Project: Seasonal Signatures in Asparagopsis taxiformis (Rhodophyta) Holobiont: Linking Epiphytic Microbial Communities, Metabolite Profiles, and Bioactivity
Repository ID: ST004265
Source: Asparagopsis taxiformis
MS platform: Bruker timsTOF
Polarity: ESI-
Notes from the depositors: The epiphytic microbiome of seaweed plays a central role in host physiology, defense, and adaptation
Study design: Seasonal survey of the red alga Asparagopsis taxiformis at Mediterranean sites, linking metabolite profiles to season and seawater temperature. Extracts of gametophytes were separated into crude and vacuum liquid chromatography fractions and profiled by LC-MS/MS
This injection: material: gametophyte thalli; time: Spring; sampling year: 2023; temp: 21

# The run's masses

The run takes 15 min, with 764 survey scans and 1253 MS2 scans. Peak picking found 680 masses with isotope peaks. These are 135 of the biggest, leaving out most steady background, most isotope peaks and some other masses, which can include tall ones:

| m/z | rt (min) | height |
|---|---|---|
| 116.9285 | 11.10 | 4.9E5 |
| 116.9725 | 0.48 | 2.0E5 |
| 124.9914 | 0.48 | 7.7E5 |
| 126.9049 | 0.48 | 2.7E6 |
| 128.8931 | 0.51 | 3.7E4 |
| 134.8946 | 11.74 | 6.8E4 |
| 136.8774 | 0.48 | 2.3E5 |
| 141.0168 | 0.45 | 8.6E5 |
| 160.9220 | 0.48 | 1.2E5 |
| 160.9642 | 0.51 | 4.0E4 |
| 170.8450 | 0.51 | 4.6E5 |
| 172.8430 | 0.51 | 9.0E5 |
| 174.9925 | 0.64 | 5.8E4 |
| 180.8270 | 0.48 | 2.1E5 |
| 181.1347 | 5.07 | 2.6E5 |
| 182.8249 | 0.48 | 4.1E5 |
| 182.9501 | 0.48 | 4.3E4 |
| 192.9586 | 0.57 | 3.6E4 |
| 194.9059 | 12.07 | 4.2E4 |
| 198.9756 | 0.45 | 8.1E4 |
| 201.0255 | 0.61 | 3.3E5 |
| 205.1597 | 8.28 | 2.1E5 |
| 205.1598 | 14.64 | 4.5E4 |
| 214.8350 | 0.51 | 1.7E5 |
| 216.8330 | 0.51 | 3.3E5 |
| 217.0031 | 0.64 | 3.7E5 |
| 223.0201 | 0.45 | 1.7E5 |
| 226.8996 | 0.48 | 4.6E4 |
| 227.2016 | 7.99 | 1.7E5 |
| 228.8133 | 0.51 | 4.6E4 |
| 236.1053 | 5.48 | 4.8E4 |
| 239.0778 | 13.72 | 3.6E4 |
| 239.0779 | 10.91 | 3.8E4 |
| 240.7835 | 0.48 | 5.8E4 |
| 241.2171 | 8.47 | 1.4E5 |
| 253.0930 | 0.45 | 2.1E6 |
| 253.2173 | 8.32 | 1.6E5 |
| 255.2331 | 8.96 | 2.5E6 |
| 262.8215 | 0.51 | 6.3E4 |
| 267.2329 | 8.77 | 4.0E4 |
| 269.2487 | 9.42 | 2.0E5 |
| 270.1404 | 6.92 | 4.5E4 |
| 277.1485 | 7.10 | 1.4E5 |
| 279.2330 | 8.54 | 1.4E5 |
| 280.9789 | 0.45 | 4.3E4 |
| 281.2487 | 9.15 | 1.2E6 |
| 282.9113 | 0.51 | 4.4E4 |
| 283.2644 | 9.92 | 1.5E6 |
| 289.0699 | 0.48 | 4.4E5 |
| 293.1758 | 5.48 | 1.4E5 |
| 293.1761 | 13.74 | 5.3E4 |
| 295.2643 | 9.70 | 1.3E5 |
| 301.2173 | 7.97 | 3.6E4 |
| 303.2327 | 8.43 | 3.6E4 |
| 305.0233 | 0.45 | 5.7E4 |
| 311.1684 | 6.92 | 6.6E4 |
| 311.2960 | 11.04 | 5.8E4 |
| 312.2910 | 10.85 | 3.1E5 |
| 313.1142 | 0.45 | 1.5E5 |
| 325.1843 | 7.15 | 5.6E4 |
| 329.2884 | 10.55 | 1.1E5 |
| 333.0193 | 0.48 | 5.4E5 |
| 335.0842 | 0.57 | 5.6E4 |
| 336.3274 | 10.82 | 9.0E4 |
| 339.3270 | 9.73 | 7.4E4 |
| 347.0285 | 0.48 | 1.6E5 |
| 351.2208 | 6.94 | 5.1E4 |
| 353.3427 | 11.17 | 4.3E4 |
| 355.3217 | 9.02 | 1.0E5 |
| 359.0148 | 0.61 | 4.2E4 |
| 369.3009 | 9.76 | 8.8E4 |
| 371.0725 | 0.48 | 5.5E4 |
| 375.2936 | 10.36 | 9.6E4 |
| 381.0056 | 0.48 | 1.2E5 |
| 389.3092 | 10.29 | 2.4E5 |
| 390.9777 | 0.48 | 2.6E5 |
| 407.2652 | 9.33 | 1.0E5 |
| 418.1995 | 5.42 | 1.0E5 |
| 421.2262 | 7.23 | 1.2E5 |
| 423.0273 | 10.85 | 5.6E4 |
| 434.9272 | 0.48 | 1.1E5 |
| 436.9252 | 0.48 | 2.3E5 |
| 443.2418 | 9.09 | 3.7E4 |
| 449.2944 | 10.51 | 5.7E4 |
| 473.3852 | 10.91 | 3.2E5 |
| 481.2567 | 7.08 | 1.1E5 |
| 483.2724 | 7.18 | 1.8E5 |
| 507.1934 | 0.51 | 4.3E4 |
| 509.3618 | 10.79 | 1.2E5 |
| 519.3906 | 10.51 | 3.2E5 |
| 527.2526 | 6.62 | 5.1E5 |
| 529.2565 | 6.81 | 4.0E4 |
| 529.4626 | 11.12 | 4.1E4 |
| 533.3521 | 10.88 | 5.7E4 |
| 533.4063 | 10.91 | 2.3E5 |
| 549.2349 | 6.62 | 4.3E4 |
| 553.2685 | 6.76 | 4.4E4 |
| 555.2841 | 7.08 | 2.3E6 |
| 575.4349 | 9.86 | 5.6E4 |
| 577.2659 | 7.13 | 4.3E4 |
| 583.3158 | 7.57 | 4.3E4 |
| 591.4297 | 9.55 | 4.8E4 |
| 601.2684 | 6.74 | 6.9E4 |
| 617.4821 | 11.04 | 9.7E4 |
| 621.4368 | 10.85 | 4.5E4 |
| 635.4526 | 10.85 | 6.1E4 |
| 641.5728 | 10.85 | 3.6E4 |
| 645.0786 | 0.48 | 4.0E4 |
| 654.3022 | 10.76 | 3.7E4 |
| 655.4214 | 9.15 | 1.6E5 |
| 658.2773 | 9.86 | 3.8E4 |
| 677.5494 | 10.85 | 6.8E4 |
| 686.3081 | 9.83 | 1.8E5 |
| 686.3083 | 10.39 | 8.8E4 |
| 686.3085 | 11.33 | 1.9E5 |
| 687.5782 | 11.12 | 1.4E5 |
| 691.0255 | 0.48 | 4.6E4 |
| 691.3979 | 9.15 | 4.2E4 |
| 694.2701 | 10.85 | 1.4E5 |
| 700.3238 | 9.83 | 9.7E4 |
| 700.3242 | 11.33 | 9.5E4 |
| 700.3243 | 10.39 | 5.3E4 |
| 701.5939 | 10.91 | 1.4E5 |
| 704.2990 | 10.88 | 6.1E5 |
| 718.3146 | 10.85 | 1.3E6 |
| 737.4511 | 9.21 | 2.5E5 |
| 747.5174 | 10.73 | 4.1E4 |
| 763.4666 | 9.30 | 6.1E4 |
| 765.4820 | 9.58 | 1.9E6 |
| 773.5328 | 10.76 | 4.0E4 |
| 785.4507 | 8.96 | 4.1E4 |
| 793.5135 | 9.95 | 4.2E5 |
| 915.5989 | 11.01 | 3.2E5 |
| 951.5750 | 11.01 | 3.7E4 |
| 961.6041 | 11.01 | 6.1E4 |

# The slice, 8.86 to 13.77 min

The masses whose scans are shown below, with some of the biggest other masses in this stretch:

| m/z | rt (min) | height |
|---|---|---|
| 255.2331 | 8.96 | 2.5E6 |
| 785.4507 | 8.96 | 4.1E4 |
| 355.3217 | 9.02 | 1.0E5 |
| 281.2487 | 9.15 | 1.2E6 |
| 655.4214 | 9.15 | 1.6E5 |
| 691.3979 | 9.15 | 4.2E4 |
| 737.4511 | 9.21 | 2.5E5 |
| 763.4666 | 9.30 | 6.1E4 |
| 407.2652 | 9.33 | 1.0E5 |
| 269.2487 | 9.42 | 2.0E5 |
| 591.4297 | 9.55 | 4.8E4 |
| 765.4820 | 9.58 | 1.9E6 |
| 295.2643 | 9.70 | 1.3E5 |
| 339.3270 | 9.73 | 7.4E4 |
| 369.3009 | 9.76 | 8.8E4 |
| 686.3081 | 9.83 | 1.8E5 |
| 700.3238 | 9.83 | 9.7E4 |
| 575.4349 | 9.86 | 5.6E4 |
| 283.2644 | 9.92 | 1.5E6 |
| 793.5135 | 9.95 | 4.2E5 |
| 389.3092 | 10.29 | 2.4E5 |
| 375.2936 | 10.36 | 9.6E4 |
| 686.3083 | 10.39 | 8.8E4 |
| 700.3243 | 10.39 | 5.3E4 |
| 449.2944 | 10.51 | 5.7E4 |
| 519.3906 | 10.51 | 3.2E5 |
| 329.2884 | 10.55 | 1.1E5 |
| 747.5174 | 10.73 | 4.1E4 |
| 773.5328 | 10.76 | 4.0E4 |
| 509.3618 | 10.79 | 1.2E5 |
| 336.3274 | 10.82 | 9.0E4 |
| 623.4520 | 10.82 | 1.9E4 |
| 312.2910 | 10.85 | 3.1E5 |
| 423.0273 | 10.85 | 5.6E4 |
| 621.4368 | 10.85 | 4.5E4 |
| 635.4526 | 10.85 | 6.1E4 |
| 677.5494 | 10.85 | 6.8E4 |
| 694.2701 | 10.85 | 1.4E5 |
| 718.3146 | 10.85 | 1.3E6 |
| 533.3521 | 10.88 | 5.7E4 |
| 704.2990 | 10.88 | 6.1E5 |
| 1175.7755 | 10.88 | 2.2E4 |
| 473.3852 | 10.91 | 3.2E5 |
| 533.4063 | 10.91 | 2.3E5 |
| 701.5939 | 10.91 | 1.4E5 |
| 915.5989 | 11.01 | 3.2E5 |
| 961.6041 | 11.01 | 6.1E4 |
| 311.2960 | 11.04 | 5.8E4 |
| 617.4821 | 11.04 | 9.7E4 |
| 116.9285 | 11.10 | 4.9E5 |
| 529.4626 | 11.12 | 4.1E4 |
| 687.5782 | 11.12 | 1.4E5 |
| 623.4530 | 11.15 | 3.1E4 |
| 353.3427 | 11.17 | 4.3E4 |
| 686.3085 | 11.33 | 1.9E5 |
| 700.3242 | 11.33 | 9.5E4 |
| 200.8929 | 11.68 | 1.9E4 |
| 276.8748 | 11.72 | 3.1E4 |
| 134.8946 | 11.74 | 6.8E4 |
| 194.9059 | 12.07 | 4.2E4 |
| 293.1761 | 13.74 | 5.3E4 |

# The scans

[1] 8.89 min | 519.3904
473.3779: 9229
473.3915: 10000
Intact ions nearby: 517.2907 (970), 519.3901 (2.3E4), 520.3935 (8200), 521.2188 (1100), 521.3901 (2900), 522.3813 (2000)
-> Composition C28H55O8-; not identified further. A better scan would help confirm this.

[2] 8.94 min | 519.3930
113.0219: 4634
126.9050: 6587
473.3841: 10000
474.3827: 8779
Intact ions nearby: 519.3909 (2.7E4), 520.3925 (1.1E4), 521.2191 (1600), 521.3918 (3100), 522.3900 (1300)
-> Tentative composition C28H55O8-. Much of the strong signal is not assigned to this ion.

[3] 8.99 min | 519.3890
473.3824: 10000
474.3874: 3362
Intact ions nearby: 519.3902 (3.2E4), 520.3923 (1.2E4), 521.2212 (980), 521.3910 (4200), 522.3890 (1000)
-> Composition C28H55O8-; not identified further. A better scan would help confirm this.

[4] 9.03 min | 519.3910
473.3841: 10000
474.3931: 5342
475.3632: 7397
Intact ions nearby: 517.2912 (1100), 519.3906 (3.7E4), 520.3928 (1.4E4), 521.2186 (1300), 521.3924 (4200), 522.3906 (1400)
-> Composition C28H55O8-; not identified further. A better scan would help confirm this.
Peaks:
475.3632 C26H51O7-
473.3841 C27H53O6-

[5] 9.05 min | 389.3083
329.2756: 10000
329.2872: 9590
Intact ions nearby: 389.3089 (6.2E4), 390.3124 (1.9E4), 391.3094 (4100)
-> Composition C25H41O3-; not identified further. A better scan would help confirm this. Much of the strong signal is not assigned to this ion.

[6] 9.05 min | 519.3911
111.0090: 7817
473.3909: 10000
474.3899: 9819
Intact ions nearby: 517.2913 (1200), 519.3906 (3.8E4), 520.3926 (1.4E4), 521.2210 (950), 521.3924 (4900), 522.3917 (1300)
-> Tentative composition C28H55O8-. A better scan would help confirm this.

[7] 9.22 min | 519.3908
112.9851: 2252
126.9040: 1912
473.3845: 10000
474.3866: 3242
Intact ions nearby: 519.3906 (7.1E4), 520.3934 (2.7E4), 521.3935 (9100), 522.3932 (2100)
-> Composition C28H55O8-; not identified further.
Peaks:
473.3845 C27H53O6-

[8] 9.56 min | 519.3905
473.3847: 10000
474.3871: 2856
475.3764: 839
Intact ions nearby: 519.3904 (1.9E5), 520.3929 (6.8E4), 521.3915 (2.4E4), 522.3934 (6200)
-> Tentative composition C28H55O8-.
Peaks:
473.3847 C27H53O6-

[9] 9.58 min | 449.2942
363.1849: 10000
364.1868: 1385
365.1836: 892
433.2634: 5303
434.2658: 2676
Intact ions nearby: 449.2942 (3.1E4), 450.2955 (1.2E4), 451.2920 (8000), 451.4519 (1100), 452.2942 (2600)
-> Ranked ion formulas (unconfirmed): C26H42ClN2O2-, score 0.31.

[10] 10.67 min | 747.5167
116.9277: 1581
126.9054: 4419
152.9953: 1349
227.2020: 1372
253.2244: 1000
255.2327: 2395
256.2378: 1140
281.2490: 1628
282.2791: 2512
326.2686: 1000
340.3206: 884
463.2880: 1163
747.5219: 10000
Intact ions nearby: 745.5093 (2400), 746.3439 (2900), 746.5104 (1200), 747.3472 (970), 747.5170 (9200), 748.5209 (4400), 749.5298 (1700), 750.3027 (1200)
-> Fragments are those of a phosphatidylglycerol (or its isomer BMP). Mass fits PG 16:0_18:1, C40H77O10P, as [M-H]-. Chain lengths come from the fragments; sn-positions and double-bond positions are open.
Peaks:
747.5219 C40H76O10P- (precursor)
281.2490 C18H33O2-
255.2327 C16H31O2-
227.2020 C14H27O2-
152.9953 C3H6O5P-

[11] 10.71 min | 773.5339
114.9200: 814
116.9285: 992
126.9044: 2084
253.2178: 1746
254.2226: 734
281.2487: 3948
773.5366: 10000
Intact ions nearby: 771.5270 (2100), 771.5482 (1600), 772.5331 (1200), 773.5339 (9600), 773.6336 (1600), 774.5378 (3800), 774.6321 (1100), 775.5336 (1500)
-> Ion C42H78O10P-, likely [M-H]- of C42H79O10P; structure open.
Peaks:
773.5366 C42H78O10P- (precursor)
281.2487 C18H33O2-
253.2178 C16H29O2-

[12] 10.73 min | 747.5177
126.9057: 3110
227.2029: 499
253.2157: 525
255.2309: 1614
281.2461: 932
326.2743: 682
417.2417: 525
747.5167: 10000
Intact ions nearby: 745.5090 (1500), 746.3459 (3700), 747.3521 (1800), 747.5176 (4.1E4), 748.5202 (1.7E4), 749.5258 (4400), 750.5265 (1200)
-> Composition C40H76O10P-; not identified further. A better scan would help confirm this.

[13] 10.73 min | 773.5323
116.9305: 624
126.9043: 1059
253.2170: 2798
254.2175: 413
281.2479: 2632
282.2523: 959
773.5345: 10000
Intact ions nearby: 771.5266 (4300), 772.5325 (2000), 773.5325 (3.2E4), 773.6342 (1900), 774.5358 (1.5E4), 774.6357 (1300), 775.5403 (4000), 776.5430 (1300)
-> Ion C42H78O10P-, likely [M-H]- of C42H79O10P; structure open.
Peaks:
773.5345 C42H78O10P- (precursor)
281.2479 C18H33O2-
253.2170 C16H29O2-

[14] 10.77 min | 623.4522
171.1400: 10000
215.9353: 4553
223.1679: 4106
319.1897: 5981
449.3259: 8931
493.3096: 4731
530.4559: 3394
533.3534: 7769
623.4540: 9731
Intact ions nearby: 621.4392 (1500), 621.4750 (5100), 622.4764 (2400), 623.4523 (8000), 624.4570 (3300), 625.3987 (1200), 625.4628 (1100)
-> Tentative composition C36H63O8-. A better scan would help confirm this.

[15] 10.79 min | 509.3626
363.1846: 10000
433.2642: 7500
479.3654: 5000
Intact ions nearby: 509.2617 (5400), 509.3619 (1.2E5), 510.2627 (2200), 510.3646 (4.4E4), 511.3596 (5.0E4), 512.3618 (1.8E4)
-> Tentative composition C33H49O4-. A better scan would help confirm this. Much of the strong signal is not assigned to this ion.

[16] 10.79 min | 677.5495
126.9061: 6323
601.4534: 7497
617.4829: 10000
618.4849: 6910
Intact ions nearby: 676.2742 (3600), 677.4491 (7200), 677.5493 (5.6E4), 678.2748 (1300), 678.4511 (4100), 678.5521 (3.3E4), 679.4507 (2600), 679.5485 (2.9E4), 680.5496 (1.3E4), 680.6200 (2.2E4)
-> Tentative composition C39H78ClO6-. This ion alone may not settle the call. Much of the strong signal is not assigned to this ion.

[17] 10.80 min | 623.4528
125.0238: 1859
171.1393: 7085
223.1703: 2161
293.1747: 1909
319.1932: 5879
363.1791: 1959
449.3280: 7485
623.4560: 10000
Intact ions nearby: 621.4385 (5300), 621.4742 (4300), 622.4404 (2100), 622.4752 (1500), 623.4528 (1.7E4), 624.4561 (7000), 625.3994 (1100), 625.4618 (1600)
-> Tentative composition C36H63O8-. A better scan would help confirm this.
Peaks:
623.4560 C36H63O8- (precursor)
449.3280 C27H45O5-
223.1703 C14H23O2-
171.1393 C10H19O2-
125.0238 C6H5O3-

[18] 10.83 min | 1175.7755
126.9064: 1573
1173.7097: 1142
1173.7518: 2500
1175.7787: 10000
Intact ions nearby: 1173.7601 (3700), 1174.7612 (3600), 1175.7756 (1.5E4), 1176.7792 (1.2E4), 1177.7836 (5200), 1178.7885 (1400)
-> Composition C73H107O12-; not identified further. A better scan would help confirm this.

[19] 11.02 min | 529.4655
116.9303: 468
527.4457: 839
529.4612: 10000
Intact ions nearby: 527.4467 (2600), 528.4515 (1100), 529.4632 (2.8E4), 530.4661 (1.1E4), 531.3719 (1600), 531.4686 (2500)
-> Tentative composition C35H61O3-. A better scan would help confirm this.

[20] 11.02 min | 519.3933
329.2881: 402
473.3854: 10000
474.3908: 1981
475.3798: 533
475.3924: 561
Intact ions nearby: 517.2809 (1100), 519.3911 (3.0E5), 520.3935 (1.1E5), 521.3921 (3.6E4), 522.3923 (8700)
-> Tentative composition C28H55O8-. A better scan would help confirm this.
Peaks:
473.3854 C27H53O6-

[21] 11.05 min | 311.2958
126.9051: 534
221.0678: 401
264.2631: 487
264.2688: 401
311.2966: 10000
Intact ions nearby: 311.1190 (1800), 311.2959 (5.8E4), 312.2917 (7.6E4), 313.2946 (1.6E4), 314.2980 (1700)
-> Composition C20H39O2-; not identified further.

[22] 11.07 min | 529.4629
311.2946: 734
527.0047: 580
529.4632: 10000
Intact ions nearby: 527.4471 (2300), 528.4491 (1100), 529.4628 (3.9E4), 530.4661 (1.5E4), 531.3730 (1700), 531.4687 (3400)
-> Composition C35H61O3-; not identified further. A better scan would help confirm this.
Peaks:
529.4632 C35H61O3- (precursor)
311.2946 C20H39O2-

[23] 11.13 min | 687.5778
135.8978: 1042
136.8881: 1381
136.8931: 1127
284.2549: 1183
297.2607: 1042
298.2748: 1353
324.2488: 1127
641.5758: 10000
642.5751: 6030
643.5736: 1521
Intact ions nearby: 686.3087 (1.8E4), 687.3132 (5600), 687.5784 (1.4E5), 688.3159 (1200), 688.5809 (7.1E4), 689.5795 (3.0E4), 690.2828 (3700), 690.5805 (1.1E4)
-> Likely inorganic or metal-containing ion.

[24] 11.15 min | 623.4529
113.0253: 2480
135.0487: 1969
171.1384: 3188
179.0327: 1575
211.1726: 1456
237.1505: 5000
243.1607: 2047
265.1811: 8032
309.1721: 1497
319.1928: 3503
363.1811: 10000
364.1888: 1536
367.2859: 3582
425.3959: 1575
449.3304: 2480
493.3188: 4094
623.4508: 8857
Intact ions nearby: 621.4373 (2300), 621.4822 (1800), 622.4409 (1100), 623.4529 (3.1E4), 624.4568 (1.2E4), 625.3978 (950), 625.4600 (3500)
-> Ion C36H63O8-, likely [M-H]- of C36H64O8; structure open.
Peaks:
623.4508 C36H63O8- (precursor)
493.3188 C28H45O7-
367.2859 C22H39O4-
364.1888 C20H28O6-•
319.1928 C19H27O4-
309.1721 C17H25O5-
265.1811 C16H25O3-
243.1607 C13H23O4-
237.1505 C14H21O3-
171.1384 C10H19O2-
113.0253 C5H5O3-

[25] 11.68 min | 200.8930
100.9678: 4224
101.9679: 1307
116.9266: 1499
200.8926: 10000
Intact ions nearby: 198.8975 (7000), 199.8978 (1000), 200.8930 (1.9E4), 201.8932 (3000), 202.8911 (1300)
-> Likely inorganic or metal-containing ion. A better scan would help confirm this.

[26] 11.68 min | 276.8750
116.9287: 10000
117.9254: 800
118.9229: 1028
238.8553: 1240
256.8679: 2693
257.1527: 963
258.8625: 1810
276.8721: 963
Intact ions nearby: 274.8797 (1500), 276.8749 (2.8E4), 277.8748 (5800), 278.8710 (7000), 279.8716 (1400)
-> Likely inorganic or metal-containing ion.

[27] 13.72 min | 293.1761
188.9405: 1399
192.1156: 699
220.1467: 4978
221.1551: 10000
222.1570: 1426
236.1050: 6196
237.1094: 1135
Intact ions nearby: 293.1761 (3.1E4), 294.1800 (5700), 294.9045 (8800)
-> Composition C17H25O4-; not identified further.
Peaks:
236.1050 C13H16O4-•
221.1551 C14H21O2-
220.1467 C14H20O2-•

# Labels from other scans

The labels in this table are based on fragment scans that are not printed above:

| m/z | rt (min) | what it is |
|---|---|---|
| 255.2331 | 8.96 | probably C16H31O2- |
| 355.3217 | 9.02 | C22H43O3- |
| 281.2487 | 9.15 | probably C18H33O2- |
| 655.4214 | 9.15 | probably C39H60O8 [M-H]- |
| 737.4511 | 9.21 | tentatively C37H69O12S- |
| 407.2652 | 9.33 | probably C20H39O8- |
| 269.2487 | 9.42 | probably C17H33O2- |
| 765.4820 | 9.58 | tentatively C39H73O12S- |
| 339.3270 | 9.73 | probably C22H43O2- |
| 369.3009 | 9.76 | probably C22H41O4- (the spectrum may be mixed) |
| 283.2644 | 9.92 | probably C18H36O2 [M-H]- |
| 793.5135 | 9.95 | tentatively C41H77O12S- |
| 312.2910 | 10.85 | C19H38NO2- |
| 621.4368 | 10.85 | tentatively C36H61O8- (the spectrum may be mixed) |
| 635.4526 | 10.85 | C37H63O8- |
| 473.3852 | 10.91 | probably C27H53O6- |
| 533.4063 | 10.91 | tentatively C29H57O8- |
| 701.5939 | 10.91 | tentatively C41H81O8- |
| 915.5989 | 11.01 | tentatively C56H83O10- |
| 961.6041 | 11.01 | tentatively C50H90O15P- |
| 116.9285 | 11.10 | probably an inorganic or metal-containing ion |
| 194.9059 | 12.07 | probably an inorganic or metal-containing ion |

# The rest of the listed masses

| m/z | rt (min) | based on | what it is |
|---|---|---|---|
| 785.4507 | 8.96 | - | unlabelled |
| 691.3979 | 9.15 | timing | probably [M+Cl]- of the molecule that gives 655.4214 (C39H60O8) |
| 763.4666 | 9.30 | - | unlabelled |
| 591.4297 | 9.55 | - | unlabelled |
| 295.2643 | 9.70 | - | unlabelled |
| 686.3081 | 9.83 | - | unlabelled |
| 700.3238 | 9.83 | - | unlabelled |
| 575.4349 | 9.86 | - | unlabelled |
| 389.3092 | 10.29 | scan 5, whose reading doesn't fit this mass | unlabelled |
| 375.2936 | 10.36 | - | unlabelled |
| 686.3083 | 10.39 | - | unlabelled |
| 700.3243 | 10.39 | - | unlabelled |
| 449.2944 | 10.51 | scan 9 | unlabelled |
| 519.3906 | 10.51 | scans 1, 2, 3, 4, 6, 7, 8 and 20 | probably C28H55O8- |
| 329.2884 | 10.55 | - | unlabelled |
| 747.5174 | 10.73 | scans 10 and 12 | PG 16:0_18:1 or its isomer BMP, C40H77O10P [M-H]- |
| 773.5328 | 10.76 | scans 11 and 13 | probably C42H79O10P [M-H]- |
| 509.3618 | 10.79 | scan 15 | tentatively C33H49O4- (the spectrum may be mixed) |
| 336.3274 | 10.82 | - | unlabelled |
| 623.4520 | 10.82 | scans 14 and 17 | tentatively C36H63O8- |
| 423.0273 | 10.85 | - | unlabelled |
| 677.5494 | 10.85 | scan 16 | tentatively C39H78ClO6- (the spectrum may be mixed) |
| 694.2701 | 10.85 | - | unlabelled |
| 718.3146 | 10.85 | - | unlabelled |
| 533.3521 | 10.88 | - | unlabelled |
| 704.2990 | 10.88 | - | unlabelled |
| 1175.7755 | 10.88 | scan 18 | probably C73H107O12- |
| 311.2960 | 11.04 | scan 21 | probably C20H39O2- |
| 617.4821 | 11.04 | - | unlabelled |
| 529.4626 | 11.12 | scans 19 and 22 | tentatively C35H61O3- |
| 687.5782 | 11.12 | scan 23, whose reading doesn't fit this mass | unlabelled |
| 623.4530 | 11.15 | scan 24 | probably C36H64O8 [M-H]- |
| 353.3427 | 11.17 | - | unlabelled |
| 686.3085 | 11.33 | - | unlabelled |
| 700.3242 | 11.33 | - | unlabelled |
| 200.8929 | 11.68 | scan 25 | probably an inorganic or metal-containing ion |
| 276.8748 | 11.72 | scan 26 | probably an inorganic or metal-containing ion |
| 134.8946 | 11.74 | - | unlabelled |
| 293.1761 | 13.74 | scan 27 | C17H25O4- |

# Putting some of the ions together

- At 9.15 min, 2 masses probably come from one molecule, C39H60O8: 655.4214 [M-H]- and 691.3979 [M+Cl]-.